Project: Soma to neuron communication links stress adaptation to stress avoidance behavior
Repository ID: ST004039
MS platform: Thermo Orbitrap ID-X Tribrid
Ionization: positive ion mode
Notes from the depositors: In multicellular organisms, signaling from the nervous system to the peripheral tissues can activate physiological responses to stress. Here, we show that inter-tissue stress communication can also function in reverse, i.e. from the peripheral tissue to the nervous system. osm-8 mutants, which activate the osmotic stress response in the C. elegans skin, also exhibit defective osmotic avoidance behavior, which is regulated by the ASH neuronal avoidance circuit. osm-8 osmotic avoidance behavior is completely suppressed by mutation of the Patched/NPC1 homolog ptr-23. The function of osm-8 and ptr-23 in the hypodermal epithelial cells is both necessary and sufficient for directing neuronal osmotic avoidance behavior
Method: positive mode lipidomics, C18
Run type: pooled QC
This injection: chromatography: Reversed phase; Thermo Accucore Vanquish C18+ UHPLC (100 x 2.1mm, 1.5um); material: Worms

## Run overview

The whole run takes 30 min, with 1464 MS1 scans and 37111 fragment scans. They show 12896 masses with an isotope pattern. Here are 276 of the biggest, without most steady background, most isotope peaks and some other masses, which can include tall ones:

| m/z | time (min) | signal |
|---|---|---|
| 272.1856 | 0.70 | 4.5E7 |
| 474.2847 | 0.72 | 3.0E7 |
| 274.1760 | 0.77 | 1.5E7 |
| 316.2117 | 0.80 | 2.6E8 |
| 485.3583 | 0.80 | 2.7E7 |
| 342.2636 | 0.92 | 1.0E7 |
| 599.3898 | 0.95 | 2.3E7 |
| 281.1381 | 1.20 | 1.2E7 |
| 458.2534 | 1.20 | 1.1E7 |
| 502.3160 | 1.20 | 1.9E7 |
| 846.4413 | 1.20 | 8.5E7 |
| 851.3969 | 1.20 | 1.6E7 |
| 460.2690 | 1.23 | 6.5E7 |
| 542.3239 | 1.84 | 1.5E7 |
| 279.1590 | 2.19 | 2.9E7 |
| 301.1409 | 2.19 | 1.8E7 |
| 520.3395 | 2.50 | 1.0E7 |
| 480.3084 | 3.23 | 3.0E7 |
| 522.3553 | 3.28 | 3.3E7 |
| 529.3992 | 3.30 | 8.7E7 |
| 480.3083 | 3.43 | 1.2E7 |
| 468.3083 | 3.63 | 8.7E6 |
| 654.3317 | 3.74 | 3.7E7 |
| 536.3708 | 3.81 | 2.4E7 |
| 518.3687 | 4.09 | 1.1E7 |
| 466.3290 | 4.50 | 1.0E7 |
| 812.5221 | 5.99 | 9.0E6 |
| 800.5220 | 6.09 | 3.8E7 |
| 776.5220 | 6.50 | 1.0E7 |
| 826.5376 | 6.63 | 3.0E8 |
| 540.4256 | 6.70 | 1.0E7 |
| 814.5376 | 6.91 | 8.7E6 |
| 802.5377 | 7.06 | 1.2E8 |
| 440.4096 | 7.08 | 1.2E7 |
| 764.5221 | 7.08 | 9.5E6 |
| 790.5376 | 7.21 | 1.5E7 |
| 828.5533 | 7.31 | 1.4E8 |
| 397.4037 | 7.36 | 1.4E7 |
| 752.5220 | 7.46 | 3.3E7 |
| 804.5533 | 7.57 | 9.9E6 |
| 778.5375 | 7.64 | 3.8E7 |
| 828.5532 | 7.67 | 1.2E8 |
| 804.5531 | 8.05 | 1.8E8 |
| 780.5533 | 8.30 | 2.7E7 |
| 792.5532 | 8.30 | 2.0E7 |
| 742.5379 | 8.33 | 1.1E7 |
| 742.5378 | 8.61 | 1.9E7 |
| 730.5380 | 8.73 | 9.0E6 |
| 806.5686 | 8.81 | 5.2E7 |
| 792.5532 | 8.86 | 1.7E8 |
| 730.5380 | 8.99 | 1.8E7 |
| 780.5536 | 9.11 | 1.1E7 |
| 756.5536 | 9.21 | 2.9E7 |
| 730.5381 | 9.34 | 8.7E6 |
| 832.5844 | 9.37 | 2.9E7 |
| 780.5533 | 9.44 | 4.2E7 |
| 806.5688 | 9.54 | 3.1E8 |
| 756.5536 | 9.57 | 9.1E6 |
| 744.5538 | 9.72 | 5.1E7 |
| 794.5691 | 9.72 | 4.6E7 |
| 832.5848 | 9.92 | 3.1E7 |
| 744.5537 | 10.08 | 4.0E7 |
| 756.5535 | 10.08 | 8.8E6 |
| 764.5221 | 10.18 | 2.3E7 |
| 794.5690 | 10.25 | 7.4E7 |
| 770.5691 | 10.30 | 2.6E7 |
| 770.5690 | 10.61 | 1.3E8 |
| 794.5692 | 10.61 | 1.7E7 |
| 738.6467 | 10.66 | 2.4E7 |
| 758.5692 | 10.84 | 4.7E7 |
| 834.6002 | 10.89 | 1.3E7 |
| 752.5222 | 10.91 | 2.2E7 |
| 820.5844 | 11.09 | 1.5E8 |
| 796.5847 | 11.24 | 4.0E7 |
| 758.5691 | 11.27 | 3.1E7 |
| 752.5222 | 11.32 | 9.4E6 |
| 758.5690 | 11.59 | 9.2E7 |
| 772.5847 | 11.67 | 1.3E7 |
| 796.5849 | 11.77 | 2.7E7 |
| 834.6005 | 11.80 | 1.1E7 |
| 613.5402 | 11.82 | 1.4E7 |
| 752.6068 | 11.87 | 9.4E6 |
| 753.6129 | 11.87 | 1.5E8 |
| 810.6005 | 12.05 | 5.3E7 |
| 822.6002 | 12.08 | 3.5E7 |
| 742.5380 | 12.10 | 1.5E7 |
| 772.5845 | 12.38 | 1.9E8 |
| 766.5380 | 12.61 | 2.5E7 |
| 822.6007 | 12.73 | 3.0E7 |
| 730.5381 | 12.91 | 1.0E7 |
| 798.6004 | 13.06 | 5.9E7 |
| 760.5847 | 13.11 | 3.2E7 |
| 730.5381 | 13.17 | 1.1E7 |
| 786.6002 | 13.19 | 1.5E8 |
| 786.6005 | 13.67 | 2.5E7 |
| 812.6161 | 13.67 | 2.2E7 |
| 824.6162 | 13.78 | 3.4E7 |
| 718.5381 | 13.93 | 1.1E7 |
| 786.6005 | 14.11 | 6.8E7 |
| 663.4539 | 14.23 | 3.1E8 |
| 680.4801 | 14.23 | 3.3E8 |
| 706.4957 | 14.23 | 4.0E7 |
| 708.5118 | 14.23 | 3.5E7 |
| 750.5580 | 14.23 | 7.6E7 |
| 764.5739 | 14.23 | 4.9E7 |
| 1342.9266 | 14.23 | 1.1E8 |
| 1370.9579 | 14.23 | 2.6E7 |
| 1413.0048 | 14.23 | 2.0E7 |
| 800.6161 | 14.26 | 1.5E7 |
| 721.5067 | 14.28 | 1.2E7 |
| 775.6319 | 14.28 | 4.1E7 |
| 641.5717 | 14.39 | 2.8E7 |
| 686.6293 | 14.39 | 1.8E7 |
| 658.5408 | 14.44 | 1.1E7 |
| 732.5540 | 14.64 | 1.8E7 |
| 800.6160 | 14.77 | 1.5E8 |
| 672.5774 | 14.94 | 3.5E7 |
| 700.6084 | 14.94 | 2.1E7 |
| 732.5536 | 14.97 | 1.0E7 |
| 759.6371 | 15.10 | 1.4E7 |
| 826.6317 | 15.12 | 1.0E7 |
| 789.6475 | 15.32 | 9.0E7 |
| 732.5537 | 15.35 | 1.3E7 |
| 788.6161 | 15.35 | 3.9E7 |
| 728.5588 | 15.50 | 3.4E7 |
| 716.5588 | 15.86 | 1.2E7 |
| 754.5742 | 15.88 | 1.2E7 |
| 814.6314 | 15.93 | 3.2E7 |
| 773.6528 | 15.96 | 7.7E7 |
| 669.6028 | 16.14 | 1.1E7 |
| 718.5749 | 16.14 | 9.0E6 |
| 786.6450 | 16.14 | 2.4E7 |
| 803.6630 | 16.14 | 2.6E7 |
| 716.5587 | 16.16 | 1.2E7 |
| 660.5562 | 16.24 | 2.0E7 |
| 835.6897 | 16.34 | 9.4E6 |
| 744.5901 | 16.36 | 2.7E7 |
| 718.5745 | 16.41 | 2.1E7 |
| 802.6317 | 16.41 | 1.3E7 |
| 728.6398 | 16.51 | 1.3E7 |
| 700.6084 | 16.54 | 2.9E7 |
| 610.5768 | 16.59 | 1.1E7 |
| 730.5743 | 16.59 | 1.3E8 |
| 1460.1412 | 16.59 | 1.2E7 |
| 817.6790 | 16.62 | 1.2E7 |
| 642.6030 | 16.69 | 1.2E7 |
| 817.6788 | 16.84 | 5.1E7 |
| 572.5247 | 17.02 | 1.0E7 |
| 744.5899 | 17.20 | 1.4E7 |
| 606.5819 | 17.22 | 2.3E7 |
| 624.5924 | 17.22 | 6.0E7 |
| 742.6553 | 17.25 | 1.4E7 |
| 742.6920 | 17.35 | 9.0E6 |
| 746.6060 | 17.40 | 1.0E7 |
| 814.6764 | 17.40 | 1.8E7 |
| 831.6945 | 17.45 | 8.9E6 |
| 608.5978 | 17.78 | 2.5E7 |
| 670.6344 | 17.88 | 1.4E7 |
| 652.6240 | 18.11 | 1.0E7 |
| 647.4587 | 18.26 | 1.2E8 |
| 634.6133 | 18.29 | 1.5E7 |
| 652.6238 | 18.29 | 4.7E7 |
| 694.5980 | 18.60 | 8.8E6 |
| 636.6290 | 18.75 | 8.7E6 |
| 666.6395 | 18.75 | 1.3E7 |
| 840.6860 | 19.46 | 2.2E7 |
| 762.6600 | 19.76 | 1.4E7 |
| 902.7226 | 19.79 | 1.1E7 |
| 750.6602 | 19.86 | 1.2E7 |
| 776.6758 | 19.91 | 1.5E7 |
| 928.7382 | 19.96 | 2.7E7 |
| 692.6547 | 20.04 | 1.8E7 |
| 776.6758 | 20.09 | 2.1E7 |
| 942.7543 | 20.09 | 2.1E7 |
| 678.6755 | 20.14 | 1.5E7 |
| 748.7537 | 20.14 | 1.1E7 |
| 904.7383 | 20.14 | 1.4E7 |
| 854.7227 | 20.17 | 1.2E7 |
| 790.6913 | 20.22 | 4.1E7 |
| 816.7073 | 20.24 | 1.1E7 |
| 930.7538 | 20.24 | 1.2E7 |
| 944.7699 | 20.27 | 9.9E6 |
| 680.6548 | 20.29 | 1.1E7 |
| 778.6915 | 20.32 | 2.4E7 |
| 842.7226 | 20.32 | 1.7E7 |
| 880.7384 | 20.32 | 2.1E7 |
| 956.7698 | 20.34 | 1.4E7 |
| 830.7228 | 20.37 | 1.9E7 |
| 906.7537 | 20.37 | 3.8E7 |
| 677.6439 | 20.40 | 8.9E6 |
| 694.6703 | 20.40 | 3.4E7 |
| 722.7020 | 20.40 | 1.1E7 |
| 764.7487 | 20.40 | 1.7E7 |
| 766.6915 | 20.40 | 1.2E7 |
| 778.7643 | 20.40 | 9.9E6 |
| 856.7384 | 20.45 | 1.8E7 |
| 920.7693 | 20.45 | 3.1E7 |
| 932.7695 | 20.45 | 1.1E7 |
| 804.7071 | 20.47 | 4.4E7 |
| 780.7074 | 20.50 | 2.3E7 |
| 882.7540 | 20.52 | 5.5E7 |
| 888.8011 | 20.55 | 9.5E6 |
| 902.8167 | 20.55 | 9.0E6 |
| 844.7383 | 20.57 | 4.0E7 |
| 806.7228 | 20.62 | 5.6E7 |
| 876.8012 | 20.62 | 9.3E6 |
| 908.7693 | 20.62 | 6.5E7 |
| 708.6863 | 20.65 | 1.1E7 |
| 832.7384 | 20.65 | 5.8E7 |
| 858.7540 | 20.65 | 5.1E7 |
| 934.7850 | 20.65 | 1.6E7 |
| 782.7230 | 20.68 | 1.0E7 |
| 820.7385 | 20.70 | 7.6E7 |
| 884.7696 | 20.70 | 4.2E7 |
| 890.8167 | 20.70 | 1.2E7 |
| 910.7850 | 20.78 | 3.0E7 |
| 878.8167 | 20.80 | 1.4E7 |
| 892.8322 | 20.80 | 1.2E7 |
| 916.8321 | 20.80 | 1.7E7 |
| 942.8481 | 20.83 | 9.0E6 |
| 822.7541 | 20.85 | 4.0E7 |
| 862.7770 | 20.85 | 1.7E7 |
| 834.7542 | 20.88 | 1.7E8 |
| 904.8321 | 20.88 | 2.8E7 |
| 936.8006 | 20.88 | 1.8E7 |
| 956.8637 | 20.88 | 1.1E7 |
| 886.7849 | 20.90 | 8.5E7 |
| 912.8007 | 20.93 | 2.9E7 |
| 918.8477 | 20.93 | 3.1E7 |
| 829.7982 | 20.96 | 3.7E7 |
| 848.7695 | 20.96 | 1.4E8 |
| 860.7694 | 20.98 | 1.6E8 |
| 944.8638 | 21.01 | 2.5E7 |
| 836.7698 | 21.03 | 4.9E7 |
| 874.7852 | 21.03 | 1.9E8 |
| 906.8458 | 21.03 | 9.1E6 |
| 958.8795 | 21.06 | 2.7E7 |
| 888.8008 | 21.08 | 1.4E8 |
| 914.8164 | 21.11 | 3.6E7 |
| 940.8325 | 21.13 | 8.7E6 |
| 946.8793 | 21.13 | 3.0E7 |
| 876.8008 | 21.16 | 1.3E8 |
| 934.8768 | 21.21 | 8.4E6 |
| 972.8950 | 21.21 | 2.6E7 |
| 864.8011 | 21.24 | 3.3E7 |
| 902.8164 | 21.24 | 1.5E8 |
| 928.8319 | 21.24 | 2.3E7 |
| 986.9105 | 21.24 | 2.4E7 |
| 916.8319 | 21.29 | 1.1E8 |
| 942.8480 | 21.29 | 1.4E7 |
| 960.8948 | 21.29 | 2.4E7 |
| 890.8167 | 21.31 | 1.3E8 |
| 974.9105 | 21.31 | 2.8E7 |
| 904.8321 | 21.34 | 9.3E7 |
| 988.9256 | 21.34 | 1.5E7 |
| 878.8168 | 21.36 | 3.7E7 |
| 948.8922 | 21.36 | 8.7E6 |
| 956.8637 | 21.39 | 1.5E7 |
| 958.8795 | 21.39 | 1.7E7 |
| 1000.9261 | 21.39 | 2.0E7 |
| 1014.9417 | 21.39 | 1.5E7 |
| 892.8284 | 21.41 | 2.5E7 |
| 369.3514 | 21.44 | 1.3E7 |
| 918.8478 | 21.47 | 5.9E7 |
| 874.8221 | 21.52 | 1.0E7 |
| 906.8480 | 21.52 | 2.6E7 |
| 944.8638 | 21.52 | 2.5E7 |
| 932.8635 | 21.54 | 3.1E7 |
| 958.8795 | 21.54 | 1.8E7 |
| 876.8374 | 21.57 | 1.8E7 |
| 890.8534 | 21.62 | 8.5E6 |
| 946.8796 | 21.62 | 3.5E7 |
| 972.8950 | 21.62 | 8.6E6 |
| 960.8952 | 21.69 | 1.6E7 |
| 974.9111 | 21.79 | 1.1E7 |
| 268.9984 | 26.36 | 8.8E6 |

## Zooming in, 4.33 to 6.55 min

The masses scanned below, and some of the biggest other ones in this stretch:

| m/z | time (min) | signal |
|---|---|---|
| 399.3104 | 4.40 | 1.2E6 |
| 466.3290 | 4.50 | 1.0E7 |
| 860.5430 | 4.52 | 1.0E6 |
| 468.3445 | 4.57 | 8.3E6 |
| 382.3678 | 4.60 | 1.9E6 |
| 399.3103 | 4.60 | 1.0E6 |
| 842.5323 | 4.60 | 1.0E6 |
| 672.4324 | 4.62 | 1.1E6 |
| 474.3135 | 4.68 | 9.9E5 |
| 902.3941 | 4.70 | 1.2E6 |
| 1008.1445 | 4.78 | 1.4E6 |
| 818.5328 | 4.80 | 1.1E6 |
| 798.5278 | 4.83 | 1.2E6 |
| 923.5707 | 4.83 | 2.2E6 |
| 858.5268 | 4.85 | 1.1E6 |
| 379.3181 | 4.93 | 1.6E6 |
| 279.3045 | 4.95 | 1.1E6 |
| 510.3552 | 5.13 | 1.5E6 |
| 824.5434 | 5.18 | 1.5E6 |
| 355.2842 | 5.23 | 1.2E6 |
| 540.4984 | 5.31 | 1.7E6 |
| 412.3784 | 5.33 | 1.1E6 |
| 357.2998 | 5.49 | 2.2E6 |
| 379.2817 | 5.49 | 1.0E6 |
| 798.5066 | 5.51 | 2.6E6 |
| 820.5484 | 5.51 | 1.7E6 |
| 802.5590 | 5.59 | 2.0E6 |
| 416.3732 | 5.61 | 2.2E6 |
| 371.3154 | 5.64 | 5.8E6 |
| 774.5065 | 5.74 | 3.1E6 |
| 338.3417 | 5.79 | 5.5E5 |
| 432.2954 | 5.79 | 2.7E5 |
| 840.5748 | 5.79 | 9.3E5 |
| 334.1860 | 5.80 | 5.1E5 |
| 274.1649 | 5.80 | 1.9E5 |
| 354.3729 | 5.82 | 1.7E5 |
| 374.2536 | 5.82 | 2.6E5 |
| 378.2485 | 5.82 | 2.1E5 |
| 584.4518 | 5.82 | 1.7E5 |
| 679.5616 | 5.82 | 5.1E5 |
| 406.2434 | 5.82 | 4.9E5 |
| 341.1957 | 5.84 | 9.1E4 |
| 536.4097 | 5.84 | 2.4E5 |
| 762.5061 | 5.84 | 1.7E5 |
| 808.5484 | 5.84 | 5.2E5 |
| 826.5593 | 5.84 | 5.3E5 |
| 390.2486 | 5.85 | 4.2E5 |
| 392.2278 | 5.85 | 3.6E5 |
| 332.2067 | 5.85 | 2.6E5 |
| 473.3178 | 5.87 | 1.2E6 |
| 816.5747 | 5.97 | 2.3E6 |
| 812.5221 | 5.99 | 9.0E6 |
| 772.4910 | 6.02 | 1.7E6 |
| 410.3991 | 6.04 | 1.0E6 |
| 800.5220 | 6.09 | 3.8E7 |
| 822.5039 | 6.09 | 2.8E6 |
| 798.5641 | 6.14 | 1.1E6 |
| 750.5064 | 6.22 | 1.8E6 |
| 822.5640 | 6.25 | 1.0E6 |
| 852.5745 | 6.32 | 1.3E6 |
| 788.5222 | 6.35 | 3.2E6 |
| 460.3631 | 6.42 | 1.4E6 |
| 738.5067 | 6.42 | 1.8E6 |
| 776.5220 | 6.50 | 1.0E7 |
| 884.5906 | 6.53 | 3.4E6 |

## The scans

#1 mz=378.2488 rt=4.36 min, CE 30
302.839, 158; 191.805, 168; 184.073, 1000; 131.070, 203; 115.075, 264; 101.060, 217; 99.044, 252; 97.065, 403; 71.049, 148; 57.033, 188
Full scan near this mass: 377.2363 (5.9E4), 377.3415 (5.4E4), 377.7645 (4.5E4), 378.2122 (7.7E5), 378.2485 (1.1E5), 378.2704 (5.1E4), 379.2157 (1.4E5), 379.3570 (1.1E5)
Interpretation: Low-mass fragments fit 131.070 C6H11O3+, 115.075 C6H11O2+, 101.060 C5H9O2+, 99.044 C5H7O2+, 97.065 C6H9O+, 71.049 C4H7O+, 57.033 C3H5O+. The spectrum may be mixed.

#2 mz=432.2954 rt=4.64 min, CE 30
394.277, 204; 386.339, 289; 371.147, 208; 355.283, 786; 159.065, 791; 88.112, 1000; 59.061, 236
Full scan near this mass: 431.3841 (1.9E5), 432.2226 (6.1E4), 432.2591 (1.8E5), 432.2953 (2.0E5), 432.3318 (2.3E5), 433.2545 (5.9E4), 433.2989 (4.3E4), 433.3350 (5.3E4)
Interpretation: Ion formula probably C22H42NO7+. This scan alone may not settle the call. The spectrum may be mixed.
Fragment ions:
- 88.112 C5H14N+
- 159.065 C7H11O4+
- 355.283 C21H39O4+ loss of CH3NO3

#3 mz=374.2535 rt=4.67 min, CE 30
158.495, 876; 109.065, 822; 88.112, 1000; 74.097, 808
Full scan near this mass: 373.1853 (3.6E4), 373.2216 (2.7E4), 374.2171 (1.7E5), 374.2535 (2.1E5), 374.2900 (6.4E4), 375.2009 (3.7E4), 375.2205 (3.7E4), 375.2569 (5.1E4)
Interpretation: Ion formula probably C19H36NO6+. The spectrum may be mixed.
Fragment ions:
- 74.097 C4H12N+
- 88.112 C5H14N+
- 109.065 C7H9O+

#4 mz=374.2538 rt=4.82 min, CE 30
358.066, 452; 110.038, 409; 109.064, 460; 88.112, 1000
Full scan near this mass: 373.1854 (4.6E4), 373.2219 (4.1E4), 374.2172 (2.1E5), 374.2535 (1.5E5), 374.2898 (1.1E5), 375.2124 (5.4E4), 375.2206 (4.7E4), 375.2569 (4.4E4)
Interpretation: Ion formula probably C19H36NO6+. This scan alone may not settle the call. The spectrum may be mixed.
Fragment ions:
- 88.112 C5H14N+
- 109.064 C7H9O+

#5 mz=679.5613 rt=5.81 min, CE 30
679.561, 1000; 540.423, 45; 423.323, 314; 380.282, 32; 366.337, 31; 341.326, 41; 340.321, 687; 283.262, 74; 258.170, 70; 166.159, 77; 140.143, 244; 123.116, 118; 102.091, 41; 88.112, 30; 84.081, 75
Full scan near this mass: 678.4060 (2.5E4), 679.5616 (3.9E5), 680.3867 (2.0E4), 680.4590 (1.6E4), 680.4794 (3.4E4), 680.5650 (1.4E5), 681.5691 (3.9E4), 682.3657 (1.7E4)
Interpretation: C40H75N2O6+; most likely C40H74N2O6 as [M+H]+. No structure assigned.
Fragment ions:
- 84.081 C5H10N+
- 88.112 C5H14N+
- 102.091 C5H12NO+
- 123.116 C9H15+
- 140.143 C9H18N+
- 166.159 C11H20N+
- 258.170 C13H24NO4+
- 283.262 C18H35O2+
- 340.321 C21H42NO2+
- 679.561 C40H75N2O6+ precursor

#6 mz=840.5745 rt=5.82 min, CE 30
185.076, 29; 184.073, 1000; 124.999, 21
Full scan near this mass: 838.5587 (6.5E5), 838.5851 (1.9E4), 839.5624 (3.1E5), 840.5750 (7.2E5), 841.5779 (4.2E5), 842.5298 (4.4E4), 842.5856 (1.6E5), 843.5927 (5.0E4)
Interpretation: Ion formula probably C46H83NO10P+. Likely class: Glycerophospholipids.
Fragment ions:
- 184.073 C5H15NO4P+
Possible structures for C46H83NO10P [M+H]+ (probability):
- CCCCCC=CCC1OC1CCCCCCCC(=O)OC(COC(=O)CCCCCCCCCCc1oc(CCC)c(C)c1C)COP(=O)(O)OCC[N+](C)(C)C: 0.04
- CCCCCC=CCC1OC1CCCCCCCC(=O)OC(COC(=O)CCCCCCCCc1oc(CCCCC)c(C)c1C)COP(=O)(O)OCC[N+](C)(C)C: 0.04
- CCCCCC=CCC1OC1CCCCCCCC(=O)OCC(COP(=O)(O)OCC[N+](C)(C)C)OC(=O)CCCCCCCCCCc1oc(CCC)c(C)c1C: 0.04
- CCCCCC1OC1CC=CCCCCCCCC(=O)OCC(COP(=O)(O)OCC[N+](C)(C)C)OC(=O)CCCCCCCCCCc1oc(CCC)c(C)c1C: 0.03
- none of these: 0.85

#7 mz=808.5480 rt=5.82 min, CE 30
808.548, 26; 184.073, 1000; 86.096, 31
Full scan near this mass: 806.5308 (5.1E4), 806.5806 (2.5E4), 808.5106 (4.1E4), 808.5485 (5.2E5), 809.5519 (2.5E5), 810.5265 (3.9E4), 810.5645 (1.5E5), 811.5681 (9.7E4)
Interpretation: Ion formula probably C45H79NO9P+.
Fragment ions:
- 184.073 C5H15NO4P+
- 808.548 C45H79NO9P+ precursor

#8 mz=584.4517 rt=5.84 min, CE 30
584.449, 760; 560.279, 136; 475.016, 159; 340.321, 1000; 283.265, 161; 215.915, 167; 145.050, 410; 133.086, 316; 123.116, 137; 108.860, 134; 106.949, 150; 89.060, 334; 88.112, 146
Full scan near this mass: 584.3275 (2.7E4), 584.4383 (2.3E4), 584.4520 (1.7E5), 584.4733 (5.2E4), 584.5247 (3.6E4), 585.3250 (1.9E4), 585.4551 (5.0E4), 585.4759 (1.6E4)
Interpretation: Tentatively the lipid HexCer 27:1;O2 (C33H63NO8, [M+H-H2O]+).
Fragment ions:
- 88.112 C5H14N+
- 123.116 C9H15+
- 145.050 C6H9O4+
- 340.321 C21H42NO2+
- 584.449 C33H62NO7+ precursor

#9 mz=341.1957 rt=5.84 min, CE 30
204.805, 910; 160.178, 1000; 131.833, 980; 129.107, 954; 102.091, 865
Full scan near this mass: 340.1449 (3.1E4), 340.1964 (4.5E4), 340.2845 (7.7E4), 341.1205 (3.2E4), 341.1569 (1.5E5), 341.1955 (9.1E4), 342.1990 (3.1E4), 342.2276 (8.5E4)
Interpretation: Ion formula probably C18H29O6+. Another ion of the same compound would help confirm this. Much of the strong signal is not assigned to this ion. The spectrum may be mixed.

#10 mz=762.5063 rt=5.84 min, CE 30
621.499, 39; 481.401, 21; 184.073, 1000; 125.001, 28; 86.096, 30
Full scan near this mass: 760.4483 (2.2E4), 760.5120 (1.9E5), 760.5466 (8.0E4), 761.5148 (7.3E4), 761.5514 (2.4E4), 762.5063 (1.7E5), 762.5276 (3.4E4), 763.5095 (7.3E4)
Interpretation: Ion formula probably C41H74NNaO8P+. Likely class: Glycerophospholipids.

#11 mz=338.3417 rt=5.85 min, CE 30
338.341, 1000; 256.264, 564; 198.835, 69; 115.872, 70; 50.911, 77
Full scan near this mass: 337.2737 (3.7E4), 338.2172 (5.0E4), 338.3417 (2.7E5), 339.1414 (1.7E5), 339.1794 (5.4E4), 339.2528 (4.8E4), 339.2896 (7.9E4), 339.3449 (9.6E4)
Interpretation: Ion formula probably C22H44NO+.
Fragment ions:
- 256.264 C16H34NO+ loss of C6H10
- 338.341 C22H44NO+ precursor

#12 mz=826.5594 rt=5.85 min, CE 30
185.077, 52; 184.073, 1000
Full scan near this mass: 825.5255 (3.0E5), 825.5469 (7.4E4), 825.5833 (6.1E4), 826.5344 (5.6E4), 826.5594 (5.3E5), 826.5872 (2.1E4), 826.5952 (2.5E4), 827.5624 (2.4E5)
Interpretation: Ion formula probably C45H81NO10P+. Likely class: Glycerophospholipids.
Fragment ions:
- 184.073 C5H15NO4P+
Possible structures for C45H80NO10P [M+H]+ (probability):
- CCCCCCCCCCCCCCCCC(=O)OCC(COP(=O)([O-])OCC[N+](C)(C)C)OC(=O)CCCC=CCC1C=CC(=O)C1C=CC(O)CCCCC: 0.13
- CCCCCCCCCCCCCCCCC(=O)OC(COC(=O)CCCC=CCC1C=CC(=O)C1C=CC(O)CCCCC)COP(=O)([O-])OCC[N+](C)(C)C: 0.07
- none of these: 0.80

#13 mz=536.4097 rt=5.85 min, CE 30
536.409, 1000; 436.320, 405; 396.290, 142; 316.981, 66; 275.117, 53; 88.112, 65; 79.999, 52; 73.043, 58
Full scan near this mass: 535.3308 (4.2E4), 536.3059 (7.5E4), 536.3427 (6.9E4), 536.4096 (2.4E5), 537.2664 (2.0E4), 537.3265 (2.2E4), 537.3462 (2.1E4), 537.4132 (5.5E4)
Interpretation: Formula candidates: C35H54NO3+ 0.71. If C35H54NO3+: assigned ions: 436.320 C29H42NO2+, 396.290 C26H38NO2+, 88.112 C5H14N+.

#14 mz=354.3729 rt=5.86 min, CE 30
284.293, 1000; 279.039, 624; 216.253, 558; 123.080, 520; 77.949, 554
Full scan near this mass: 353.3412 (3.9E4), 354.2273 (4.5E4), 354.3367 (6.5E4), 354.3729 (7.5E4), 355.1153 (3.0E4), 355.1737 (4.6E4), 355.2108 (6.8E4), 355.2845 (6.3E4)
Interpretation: Ion formula probably C23H48NO+. Much of the strong signal is not assigned to this ion. The spectrum may be mixed.

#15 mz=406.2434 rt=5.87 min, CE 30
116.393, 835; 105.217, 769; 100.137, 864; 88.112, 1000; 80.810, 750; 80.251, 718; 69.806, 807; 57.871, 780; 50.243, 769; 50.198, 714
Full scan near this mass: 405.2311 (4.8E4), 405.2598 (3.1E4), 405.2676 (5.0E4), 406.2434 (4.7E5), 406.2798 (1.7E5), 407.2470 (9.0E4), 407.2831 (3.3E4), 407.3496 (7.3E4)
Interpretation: Ion formula probably C19H36NO8+. This scan alone may not settle the call. Much of the strong signal is not assigned to this ion.

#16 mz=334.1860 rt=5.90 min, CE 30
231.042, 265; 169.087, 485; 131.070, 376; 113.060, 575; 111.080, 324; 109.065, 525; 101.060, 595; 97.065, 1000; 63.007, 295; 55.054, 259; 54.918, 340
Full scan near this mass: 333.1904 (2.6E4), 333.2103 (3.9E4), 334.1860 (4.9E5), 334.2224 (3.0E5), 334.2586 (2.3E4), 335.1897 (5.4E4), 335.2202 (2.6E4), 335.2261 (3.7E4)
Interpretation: C15H28NO7+; most likely C15H24O7 as [M+NH4]+. No structure assigned.
Fragment ions:
- 55.054 C4H7+
- 63.007 CH3O3+
- 97.065 C6H9O+
- 101.060 C5H9O2+
- 109.065 C7H9O+
- 111.080 C7H11O+
- 113.060 C6H9O2+
- 131.070 C6H11O3+

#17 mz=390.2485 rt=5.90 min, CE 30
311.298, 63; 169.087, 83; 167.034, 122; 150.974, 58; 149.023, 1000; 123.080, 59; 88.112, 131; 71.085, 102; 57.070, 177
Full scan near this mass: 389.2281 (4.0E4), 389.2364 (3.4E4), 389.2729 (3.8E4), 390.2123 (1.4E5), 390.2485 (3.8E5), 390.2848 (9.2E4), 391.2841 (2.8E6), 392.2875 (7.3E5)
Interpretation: Ion formula probably C19H36NO7+. Another ion of the same compound would help confirm this.
Fragment ions:
- 57.070 C4H9+
- 71.085 C5H11+
- 88.112 C5H14N+
- 123.080 C8H11O+
- 149.023 C8H5O3+
- 167.034 C8H7O4+
- 169.087 C9H13O3+

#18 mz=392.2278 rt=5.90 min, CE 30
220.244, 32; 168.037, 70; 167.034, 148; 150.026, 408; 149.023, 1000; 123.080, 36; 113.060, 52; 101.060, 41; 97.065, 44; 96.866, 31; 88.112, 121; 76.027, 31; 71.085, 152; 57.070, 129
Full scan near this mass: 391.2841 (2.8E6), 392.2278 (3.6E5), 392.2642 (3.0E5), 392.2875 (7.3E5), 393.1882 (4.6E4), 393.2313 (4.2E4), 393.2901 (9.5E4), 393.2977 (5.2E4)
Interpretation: Ion formula probably C18H34NO8+. Another ion of the same compound would help confirm this. The spectrum may be mixed.
Fragment ions:
- 57.070 C4H9+
- 71.085 C5H11+
- 88.112 C5H14N+
- 97.065 C6H9O+
- 101.060 C5H9O2+
- 113.060 C6H9O2+
- 149.023 C8H5O3+
- 167.034 C8H7O4+

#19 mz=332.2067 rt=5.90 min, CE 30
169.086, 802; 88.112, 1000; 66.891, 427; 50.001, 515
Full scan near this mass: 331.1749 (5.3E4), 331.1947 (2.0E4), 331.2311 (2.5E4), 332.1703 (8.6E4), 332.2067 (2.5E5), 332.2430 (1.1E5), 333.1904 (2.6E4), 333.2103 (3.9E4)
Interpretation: Ion formula probably C16H30NO6+.
Fragment ions:
- 88.112 C5H14N+
- 169.086 C9H13O3+

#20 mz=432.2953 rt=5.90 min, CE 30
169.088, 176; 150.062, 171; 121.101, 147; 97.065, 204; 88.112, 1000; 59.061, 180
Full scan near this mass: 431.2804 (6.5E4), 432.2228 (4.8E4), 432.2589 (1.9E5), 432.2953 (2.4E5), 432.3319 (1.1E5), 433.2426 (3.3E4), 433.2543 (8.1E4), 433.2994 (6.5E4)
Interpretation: Ion formula probably C22H42NO7+. This scan alone may not settle the call. The spectrum may be mixed.
Fragment ions:
- 88.112 C5H14N+
- 97.065 C6H9O+
- 121.101 C9H13+
- 169.088 C12H11N+•

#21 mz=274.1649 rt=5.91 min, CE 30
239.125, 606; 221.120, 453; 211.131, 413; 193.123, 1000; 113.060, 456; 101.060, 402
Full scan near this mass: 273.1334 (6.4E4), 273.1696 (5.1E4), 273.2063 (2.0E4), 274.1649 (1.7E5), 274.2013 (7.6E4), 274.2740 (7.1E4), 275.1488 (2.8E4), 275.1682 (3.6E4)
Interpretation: Ion formula C13H24NO5+; adduct and structure open. This scan alone may not settle the call. The spectrum may be mixed.

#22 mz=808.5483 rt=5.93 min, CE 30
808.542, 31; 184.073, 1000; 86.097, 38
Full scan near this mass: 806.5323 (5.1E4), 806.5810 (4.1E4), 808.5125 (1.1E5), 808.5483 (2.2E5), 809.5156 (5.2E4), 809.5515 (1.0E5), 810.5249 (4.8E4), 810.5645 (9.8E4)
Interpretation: Ion formula probably C45H79NO9P+.
Fragment ions:
- 184.073 C5H15NO4P+
- 808.542 C45H79NO9P+ precursor

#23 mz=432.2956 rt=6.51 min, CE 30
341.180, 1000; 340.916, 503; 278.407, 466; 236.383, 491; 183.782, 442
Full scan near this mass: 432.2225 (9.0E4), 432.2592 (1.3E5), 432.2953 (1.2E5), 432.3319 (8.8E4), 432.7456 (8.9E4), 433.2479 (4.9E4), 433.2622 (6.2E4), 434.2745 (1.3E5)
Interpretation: Ion formula probably C22H42NO7+. This scan alone may not settle the call. Much of the strong signal is not assigned to this ion. The spectrum may be mixed.

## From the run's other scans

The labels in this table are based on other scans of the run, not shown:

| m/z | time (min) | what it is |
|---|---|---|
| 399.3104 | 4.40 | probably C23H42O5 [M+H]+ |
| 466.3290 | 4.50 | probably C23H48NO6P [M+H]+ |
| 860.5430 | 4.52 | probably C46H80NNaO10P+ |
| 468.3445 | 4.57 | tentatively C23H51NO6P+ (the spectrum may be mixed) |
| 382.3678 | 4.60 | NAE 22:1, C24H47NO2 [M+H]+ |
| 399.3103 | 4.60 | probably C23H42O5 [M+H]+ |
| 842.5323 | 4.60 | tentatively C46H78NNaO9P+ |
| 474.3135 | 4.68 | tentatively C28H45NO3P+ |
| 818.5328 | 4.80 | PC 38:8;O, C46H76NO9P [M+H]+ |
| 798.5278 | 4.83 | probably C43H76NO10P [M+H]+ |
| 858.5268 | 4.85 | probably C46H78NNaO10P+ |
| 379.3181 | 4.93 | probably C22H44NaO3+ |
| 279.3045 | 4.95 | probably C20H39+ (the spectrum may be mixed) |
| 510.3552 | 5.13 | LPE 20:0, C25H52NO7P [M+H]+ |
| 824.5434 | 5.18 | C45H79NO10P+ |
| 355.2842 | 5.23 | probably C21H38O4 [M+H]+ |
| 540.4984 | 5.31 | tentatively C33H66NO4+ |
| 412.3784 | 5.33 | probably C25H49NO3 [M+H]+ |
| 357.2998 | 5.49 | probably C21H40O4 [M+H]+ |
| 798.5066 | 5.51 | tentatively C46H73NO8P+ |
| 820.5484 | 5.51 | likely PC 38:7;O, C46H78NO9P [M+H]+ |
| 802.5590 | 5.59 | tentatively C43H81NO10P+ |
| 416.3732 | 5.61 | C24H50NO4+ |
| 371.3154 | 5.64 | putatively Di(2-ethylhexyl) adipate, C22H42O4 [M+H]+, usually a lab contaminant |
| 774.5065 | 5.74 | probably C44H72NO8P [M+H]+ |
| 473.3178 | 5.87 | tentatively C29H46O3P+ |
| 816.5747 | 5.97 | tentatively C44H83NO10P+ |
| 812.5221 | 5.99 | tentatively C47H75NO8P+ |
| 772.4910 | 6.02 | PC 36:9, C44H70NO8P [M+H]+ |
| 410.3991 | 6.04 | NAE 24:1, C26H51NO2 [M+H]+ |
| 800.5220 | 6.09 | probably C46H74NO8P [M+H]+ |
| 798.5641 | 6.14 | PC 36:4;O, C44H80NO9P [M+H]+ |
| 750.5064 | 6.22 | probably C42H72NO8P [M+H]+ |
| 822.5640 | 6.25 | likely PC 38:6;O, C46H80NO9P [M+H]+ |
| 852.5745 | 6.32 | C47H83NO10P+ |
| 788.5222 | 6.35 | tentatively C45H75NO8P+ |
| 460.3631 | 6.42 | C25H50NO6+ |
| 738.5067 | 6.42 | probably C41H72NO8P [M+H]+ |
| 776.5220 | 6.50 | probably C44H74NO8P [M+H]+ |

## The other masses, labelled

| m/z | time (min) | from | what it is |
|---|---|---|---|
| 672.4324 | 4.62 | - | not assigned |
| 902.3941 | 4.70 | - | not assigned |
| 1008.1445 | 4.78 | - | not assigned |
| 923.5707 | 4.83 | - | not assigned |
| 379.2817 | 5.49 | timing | probably [M+Na]+ of the molecule that gives 357.2998 (C21H40O4) |
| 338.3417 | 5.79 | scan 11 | tentatively C22H44NO+ |
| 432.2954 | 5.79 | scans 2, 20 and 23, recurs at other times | tentatively C22H42NO7+ (the spectrum may be mixed) (perhaps background, or a peak's tail) |
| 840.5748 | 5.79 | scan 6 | tentatively C46H83NO10P+ |
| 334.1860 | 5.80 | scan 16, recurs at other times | probably C15H24O7 [M+NH4]+ (perhaps background, or a peak's tail) |
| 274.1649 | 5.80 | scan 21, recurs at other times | probably C13H24NO5+ (the spectrum may be mixed) (perhaps background, or a peak's tail) |
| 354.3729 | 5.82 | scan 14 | tentatively C23H48NO+ (the spectrum may be mixed) |
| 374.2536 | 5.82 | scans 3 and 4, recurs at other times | tentatively C19H36NO6+ (the spectrum may be mixed) (perhaps background, or a peak's tail) |
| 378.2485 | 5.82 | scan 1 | not assigned |
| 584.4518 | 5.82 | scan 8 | tentatively HexCer 27:1;O2, C33H63NO8 [M+H-H2O]+ |
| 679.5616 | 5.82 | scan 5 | probably C40H74N2O6 [M+H]+ |
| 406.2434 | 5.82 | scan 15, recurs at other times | tentatively C19H36NO8+ (the spectrum may be mixed) (perhaps background, or a peak's tail) |
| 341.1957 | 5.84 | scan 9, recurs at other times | tentatively C18H29O6+ (the spectrum may be mixed) (perhaps background, or a peak's tail) |
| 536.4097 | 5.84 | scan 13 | not assigned |
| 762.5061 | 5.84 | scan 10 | tentatively C41H74NNaO8P+ |
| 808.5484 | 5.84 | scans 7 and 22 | tentatively C45H79NO9P+ |
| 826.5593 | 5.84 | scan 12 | tentatively C45H81NO10P+ |
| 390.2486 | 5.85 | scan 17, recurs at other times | tentatively C19H36NO7+ (perhaps background, or a peak's tail) |
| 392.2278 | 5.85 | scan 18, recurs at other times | tentatively C18H34NO8+ (the spectrum may be mixed) (perhaps background, or a peak's tail) |
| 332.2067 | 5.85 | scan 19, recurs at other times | tentatively C16H30NO6+ (perhaps background, or a peak's tail) |
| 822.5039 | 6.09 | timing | probably [M+Na]+ of the molecule that gives 800.5220 (C46H74NO8P) |
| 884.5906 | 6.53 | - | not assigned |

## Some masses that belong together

- At 5.49 min, 2 masses probably come from one molecule, C21H40O4: 357.2998 [M+H]+ and 379.2817 [M+Na]+.
- At 6.09 min, 2 masses probably come from one molecule, C46H74NO8P: 800.5220 [M+H]+ and 822.5039 [M+Na]+.